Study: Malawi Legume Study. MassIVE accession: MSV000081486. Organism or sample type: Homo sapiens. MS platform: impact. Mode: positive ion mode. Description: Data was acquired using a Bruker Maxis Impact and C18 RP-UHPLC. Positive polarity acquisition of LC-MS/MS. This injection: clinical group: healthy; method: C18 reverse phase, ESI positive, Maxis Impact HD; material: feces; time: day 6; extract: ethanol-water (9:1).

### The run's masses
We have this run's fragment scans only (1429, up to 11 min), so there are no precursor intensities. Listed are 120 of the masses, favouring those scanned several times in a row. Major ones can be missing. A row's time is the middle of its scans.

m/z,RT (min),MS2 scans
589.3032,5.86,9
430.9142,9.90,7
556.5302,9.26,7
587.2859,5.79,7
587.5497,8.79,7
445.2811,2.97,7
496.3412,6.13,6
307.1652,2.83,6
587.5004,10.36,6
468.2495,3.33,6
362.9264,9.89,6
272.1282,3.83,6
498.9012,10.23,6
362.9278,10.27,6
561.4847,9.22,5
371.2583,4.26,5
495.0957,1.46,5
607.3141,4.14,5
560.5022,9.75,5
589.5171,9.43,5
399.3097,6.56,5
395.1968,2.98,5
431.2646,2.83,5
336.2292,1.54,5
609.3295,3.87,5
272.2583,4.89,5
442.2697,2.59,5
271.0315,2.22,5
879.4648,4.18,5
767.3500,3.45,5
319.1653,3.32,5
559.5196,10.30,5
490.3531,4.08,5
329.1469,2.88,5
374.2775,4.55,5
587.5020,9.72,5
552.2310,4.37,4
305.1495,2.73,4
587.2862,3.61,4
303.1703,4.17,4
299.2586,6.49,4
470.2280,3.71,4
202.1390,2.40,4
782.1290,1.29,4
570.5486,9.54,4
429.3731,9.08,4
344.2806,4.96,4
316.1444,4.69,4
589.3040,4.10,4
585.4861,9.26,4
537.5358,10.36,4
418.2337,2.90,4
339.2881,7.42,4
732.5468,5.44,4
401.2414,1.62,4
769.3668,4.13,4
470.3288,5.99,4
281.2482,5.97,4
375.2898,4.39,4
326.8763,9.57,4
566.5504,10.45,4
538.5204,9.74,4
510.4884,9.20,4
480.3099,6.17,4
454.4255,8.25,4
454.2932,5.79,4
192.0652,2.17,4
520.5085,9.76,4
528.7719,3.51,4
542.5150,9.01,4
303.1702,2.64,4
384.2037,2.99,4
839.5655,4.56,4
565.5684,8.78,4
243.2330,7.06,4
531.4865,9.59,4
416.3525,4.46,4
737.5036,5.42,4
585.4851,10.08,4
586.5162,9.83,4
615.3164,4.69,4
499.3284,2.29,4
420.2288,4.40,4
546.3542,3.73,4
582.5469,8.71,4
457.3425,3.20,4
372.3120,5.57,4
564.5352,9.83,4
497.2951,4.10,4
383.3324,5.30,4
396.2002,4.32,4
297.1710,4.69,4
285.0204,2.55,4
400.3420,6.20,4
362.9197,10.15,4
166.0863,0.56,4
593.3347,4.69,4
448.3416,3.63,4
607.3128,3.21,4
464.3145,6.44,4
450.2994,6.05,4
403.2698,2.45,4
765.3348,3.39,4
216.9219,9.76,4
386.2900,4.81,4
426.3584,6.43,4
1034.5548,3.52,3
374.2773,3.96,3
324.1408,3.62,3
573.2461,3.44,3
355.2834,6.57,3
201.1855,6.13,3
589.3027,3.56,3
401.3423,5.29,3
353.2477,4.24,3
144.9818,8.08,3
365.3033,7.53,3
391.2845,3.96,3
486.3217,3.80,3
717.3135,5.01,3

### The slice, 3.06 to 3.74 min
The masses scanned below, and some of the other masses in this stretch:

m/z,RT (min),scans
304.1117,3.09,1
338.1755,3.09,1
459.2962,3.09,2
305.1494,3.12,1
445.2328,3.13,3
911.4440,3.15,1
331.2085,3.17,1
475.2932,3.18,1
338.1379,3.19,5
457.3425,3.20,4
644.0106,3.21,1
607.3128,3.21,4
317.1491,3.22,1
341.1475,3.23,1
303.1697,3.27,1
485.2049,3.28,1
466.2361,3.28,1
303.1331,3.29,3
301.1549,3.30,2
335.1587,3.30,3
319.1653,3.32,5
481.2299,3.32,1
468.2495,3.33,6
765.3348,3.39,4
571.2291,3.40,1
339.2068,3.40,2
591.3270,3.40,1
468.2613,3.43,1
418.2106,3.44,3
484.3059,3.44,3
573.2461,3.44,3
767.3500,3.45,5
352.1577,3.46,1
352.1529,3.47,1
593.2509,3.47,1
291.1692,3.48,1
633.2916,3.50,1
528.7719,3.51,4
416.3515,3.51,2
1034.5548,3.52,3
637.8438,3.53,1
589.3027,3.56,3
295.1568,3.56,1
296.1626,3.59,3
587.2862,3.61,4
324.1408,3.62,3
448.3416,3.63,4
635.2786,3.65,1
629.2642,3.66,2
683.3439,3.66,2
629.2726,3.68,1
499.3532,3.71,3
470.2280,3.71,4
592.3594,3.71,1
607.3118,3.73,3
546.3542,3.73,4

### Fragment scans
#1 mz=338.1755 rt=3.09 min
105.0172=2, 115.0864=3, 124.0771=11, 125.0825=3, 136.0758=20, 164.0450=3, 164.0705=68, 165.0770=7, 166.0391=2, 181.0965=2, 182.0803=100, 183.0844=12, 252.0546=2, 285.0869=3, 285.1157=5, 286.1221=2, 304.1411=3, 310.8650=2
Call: Tentative composition C21H24NO3+. This ion alone may not settle the call.
Peak assignments: 182.0803 C9H12NO3+; 164.0705 C9H10NO2+; 136.0758 C8H10NO+

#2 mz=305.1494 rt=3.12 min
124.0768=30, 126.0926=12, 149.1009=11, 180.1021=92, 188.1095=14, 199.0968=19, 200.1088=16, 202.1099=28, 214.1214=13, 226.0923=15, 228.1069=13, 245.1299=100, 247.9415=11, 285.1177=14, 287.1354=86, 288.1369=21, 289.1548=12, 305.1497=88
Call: Tentative composition C16H21N2O4+.

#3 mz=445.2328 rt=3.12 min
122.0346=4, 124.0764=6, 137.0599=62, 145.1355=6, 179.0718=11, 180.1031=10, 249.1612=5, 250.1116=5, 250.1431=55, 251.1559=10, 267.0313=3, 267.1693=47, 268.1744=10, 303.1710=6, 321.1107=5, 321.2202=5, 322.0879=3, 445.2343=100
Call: Likely JBIR-94, COc1cc(CCC(=O)NCCCCNC(=O)CCc2ccc(O)c(OC)c2)ccc1O (C24H32N2O6, [M+H]+).
Chance of each structure for C24H32N2O6 [M+H]+: JBIR-94, COc1cc(CCC(=O)NCCCCNC(=O)CCc2ccc(O)c(OC)c2)ccc1O, p=0.72; other, p=0.28
Peak assignments: 445.2343 C24H33N2O6+ (precursor); 321.2202 C23H29O+; 303.1710 C17H23N2O3+; 267.1693 C14H23N2O3+; 250.1431 C14H20NO3+; 137.0599 C8H9O2+; 124.0764 C7H10NO+

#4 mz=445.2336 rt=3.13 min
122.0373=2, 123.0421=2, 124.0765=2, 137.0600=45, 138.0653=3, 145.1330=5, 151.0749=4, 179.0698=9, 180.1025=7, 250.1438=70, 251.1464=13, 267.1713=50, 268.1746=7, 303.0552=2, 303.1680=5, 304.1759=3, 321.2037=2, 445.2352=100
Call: [M+H]+ of C24H32N2O6; best candidate, uncertain: JBIR-94, COc1cc(CCC(=O)NCCCCNC(=O)CCc2ccc(O)c(OC)c2)ccc1O. Class: Phenols.
Chance of each structure for C24H32N2O6 [M+H]+: JBIR-94, COc1cc(CCC(=O)NCCCCNC(=O)CCc2ccc(O)c(OC)c2)ccc1O, p=0.65; other, p=0.35
Peak assignments: 445.2352 C24H33N2O6+ (precursor); 304.1759 C14H26NO6+; 267.1713 C14H23N2O3+; 250.1438 C14H20NO3+; 180.1025 C10H14NO2+; 179.0698 C10H11O3+; 151.0749 C9H11O2+; 145.1330 C7H17N2O+; 137.0600 C8H9O2+

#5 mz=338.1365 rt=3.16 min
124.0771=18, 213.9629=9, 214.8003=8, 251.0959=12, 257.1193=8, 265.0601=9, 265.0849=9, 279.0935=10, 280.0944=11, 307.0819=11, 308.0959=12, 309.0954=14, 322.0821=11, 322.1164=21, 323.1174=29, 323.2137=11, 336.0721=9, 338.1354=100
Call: Tentative composition C18H21NNaO4+.

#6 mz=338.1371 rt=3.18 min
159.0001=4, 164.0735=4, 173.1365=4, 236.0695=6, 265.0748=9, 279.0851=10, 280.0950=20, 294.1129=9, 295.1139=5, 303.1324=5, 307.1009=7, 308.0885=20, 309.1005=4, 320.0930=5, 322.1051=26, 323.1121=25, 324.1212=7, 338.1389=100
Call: Candidate ion formulas, none certain: C13H25NO7P+ 0.31.

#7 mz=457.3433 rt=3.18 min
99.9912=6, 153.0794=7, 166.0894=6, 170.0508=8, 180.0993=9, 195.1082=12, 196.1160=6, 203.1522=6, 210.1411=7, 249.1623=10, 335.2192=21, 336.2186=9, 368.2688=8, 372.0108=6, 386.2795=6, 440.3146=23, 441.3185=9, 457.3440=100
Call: Tentative composition C28H45N2O3+.

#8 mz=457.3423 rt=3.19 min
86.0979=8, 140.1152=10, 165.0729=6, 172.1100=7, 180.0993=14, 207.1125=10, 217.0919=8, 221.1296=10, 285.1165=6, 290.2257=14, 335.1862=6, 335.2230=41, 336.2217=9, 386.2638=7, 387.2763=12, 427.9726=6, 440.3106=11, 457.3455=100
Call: Tentative composition C28H45N2O3+. This scan alone may not settle the call.

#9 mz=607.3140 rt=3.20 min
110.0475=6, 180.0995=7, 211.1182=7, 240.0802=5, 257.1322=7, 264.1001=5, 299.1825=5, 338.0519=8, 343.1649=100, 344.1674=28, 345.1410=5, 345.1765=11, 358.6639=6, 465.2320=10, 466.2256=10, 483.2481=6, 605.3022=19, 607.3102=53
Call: Tentative composition C33H43N4O7+.
Peak assignments: 607.3102 C33H43N4O7+ (precursor); 483.2481 C27H35N2O6+; 466.2256 C30H30N2O3+•; 465.2320 C31H31NO3+•; 345.1765 C14H25N4O6+; 345.1410 C13H21N4O7+; 343.1649 C19H23N2O4+; 299.1825 C11H27N2O7+; 257.1322 C20H17+; 240.0802 C18H10N+

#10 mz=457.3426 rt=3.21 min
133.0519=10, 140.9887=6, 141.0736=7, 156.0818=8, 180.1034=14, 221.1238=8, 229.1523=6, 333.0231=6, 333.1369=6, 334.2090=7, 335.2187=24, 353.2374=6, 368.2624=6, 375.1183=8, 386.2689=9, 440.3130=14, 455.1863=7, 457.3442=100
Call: Tentative composition C28H45N2O3+. This scan alone may not settle the call.

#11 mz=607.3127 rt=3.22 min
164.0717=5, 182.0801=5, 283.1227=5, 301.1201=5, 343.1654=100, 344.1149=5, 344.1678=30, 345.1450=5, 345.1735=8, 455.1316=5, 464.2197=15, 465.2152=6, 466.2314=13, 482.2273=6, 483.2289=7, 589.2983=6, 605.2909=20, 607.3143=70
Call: Tentative composition C33H43N4O7+. Class: Tetrapyrroles and derivatives.
Peak assignments: 607.3143 C33H43N4O7+ (precursor); 483.2289 C30H31N2O4+; 482.2273 C26H32N3O6+; 345.1450 C18H21N2O5+; 343.1654 C19H23N2O4+; 283.1227 C20H15N2+; 164.0717 C9H10NO2+

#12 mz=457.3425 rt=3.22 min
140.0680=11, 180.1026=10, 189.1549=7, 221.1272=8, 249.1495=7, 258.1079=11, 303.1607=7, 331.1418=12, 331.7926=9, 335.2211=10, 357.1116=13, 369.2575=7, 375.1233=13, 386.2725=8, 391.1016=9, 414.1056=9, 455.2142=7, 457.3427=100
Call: Tentative composition C28H45N2O3+. This scan alone may not settle the call.

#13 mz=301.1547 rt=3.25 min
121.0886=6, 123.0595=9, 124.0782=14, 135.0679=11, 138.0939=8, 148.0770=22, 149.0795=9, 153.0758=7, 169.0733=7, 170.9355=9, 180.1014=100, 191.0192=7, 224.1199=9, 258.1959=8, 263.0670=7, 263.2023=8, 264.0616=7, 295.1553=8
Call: C17H21N2O3+; most likely C17H20N2O3 as [M+H]+. No structure assigned. Class: Carboxylic acids and derivatives.
Peak assignments: 180.1014 C10H14NO2+; 135.0679 C8H9NO+•

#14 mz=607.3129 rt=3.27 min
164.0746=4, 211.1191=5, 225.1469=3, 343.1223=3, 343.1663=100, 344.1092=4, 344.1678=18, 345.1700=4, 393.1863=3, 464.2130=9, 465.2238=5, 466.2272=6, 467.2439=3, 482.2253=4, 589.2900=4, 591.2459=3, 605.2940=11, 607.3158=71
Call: Tentative composition C33H43N4O7+.
Peak assignments: 607.3158 C33H43N4O7+ (precursor); 343.1663 C19H23N2O4+; 211.1191 C9H15N4O2+

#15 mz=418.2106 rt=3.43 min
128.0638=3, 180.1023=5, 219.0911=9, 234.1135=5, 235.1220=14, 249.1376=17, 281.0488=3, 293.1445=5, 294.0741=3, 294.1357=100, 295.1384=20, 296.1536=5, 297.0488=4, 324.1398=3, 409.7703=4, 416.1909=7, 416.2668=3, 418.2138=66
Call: Tentative composition C25H28N3O3+. This scan alone may not settle the call.
Peak assignments: 418.2138 C25H28N3O3+ (precursor); 294.1357 C18H18N2O2+•; 249.1376 C17H17N2+; 235.1220 C16H15N2+; 234.1135 C13H16NO3+; 219.0911 C15H11N2+; 180.1023 C10H14NO2+

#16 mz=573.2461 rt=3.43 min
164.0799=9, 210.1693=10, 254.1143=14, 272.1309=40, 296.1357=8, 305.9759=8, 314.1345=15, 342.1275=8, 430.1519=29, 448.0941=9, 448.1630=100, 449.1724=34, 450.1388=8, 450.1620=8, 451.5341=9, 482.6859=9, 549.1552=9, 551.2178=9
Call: No confident match or formula.

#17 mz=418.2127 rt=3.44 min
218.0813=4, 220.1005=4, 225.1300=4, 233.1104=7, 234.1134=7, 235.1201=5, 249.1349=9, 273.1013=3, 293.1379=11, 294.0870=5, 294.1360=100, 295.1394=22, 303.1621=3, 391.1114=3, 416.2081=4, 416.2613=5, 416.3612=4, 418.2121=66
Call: Tentative composition C25H28N3O3+.
Peak assignments: 418.2121 C25H28N3O3+ (precursor); 294.1360 C18H18N2O2+•; 294.0870 C16H12N3O3+; 234.1134 C13H16NO3+

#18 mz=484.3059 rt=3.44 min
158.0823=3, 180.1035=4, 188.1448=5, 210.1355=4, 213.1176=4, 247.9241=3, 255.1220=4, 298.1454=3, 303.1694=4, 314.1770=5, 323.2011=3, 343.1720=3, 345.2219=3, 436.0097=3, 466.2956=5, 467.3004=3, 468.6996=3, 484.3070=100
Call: Tentative composition C29H42NO5+.

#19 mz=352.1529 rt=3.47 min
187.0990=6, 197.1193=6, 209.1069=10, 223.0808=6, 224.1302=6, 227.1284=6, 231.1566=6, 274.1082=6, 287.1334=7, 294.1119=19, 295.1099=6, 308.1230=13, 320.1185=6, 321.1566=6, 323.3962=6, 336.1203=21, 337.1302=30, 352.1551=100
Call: The ion is C21H22NO4+. This scan alone may not settle the call.

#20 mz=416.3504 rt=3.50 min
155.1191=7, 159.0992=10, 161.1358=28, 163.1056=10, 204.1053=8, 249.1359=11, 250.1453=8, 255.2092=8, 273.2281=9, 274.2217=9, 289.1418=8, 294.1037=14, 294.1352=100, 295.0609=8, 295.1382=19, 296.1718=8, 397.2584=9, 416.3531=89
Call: The ion is C27H46NO2+. This scan alone may not settle the call. Much of the strong signal is not assigned to this ion.

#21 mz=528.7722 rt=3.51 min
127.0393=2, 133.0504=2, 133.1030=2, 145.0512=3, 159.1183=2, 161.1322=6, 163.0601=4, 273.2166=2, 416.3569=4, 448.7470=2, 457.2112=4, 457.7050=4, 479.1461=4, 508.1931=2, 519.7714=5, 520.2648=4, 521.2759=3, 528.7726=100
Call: Fragments with one fitting formula: 161.1322 C12H17+, 127.0393 C6H7O3+.

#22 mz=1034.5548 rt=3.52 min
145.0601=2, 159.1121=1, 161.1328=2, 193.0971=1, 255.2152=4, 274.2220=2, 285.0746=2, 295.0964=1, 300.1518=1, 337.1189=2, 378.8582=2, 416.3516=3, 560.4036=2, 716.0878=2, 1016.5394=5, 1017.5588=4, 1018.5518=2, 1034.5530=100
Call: Tentative composition C50H84NO21+. This scan alone may not settle the call.

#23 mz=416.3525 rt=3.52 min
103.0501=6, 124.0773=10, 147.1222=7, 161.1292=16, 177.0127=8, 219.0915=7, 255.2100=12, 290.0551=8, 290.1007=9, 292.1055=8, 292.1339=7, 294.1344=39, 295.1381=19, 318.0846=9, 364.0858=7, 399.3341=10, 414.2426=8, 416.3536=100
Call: Tentative composition C27H46NO2+. Possibly formed in the source.

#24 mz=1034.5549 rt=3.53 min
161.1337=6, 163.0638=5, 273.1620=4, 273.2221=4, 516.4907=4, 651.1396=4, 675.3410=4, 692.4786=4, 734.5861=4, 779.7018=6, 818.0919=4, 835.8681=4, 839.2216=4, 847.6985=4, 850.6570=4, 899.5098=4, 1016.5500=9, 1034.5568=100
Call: The ion is C50H84NO21+. This scan alone may not settle the call.

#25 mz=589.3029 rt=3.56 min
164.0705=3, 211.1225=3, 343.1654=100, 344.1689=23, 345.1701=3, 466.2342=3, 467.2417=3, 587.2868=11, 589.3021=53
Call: [M+H]+ of C33H40N4O6; best candidate, uncertain: C=CC1=C(C)C(CC2=NC(=Cc3[nH]c(CC4NC(=O)C(C)=C4CC)c(C)c3CCC(=O)O)C(CCC(=O)O)=C2C)NC1=O. Class: Tetrapyrroles and derivatives.
Chance of each structure for C33H40N4O6 [M+H]+: C=CC1=C(C)C(CC2=NC(=Cc3[nH]c(CC4NC(=O)C(C)=C4CC)c(C)c3CCC(=O)O)C(CCC(=O)O)=C2C)NC1=O, p=0.59; other, p=0.41
Peak assignments: 589.3021 C33H41N4O6+ (precursor); 343.1654 C19H23N2O4+

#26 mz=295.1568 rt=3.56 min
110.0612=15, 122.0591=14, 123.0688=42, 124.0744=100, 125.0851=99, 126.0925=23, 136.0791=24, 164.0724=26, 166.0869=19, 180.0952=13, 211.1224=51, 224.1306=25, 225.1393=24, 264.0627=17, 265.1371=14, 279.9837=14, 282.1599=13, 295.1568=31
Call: Unknown.

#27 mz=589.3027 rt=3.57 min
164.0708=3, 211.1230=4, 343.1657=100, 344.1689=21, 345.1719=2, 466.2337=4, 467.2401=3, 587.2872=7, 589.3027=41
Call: [M+H]+ of C33H40N4O6; best candidate, uncertain: C=CC1=C(C)C(CC2=NC(=Cc3[nH]c(CC4NC(=O)C(C)=C4CC)c(C)c3CCC(=O)O)C(CCC(=O)O)=C2C)NC1=O. Class: Tetrapyrroles and derivatives.
Chance of each structure for C33H40N4O6 [M+H]+: C=CC1=C(C)C(CC2=NC(=Cc3[nH]c(CC4NC(=O)C(C)=C4CC)c(C)c3CCC(=O)O)C(CCC(=O)O)=C2C)NC1=O, p=0.59; other, p=0.41
Peak assignments: 589.3027 C33H41N4O6+ (precursor); 343.1657 C19H23N2O4+

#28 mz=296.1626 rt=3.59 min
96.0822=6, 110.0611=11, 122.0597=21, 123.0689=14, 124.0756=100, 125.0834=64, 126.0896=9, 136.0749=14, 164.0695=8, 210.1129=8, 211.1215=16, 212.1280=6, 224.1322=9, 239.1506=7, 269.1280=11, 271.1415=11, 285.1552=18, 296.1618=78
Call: Tentative composition C17H23NNaO2+. This scan alone may not settle the call.
Peak assignments: 296.1618 C17H23NNaO2+ (precursor); 136.0749 C8H10NO+; 124.0756 C7H10NO+; 123.0689 C7H9NO+•; 122.0597 C7H8NO+; 110.0611 C6H8NO+

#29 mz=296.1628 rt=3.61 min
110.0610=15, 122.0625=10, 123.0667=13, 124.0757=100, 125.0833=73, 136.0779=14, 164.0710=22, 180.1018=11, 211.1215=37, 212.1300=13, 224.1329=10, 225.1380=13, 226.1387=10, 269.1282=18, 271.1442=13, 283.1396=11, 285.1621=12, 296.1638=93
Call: Tentative composition C17H23NNaO2+. This scan alone may not settle the call.
Peak assignments: 296.1638 C17H23NNaO2+ (precursor); 180.1018 C10H14NO2+; 164.0710 C9H10NO2+; 124.0757 C7H10NO+; 110.0610 C6H8NO+

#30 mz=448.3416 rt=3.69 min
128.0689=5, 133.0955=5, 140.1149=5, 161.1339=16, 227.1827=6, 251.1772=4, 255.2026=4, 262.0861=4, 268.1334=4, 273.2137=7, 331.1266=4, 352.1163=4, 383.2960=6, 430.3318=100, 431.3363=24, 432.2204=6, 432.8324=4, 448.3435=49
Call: Tentative composition C27H46NO4+.
Peak assignments: 448.3435 C27H46NO4+ (precursor); 430.3318 C27H44NO3+ (loss of H2O); 383.2960 C26H39O2+

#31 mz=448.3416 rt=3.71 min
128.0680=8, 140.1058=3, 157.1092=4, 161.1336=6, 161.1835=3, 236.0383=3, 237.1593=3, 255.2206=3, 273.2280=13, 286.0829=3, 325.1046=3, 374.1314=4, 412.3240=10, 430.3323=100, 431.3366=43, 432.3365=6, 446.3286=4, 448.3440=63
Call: The ion is C27H46NO4+. Class: Steroids and steroid derivatives. This scan alone may not settle the call.
Peak assignments: 448.3440 C27H46NO4+ (precursor); 430.3323 C27H44NO3+ (loss of H2O)

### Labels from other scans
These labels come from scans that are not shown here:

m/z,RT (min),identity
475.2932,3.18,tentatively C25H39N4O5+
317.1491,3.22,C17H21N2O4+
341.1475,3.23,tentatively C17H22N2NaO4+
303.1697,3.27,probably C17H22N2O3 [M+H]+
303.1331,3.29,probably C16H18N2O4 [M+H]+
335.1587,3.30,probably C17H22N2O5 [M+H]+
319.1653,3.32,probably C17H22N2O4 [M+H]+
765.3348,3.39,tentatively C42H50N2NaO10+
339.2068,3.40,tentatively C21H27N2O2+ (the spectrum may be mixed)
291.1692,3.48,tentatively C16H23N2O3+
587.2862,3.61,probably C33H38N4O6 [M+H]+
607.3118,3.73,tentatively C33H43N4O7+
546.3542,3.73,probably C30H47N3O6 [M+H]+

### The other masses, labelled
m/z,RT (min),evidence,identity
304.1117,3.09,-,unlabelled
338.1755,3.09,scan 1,tentatively C21H24NO3+
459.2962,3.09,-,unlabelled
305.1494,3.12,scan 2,tentatively C16H21N2O4+
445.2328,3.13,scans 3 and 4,"likely JBIR-94, C24H32N2O6 [M+H]+"
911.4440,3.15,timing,probably [2M+Na]+ of the molecule that gives 445.2328 (likely JBIR-94)
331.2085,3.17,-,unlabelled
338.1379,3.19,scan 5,tentatively C18H21NNaO4+
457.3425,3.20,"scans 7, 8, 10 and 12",tentatively C28H45N2O3+
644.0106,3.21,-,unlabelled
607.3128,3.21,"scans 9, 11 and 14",tentatively C33H43N4O7+
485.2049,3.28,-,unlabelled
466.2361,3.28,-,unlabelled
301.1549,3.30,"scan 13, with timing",probably [M+H-H2O]+ of the molecule that gives 319.1653 (C17H22N2O4)
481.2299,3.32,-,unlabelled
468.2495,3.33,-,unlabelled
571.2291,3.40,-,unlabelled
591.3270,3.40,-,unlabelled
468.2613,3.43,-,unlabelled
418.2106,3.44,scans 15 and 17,tentatively C25H28N3O3+
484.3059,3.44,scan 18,tentatively C29H42NO5+
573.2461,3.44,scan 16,unlabelled
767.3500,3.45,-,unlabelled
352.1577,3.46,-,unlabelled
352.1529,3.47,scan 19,probably C21H22NO4+
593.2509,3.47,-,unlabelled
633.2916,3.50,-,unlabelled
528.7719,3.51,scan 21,unlabelled
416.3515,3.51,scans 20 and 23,probably C27H46NO2+ (the spectrum may be mixed)
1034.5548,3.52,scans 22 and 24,tentatively C50H84NO21+
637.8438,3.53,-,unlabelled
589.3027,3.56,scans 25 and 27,"tentatively C=CC1=C(C)C(CC2=NC(=Cc3[nH]c(CC4NC(=O)C(C)=C4CC)c(C)c3CCC(=O)O)C(CCC(=O)O)=C2C)NC1=O, C33H40N4O6 [M+H]+"
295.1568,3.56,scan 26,unlabelled
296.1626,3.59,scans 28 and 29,tentatively C17H23NNaO2+
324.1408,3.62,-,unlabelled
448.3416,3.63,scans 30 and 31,tentatively C27H46NO4+
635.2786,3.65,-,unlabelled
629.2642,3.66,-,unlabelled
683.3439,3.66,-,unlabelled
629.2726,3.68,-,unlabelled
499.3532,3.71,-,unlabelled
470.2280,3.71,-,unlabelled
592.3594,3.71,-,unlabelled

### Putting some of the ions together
- At 3.13 min, 2 masses probably come from one molecule, likely JBIR-94 (C24H32N2O6): 445.2328 [M+H]+ and 911.4440 [2M+Na]+.
- At 3.32 min, 2 masses probably come from one molecule, C17H22N2O4: 319.1653 [M+H]+ and 301.1549 [M+H-H2O]+.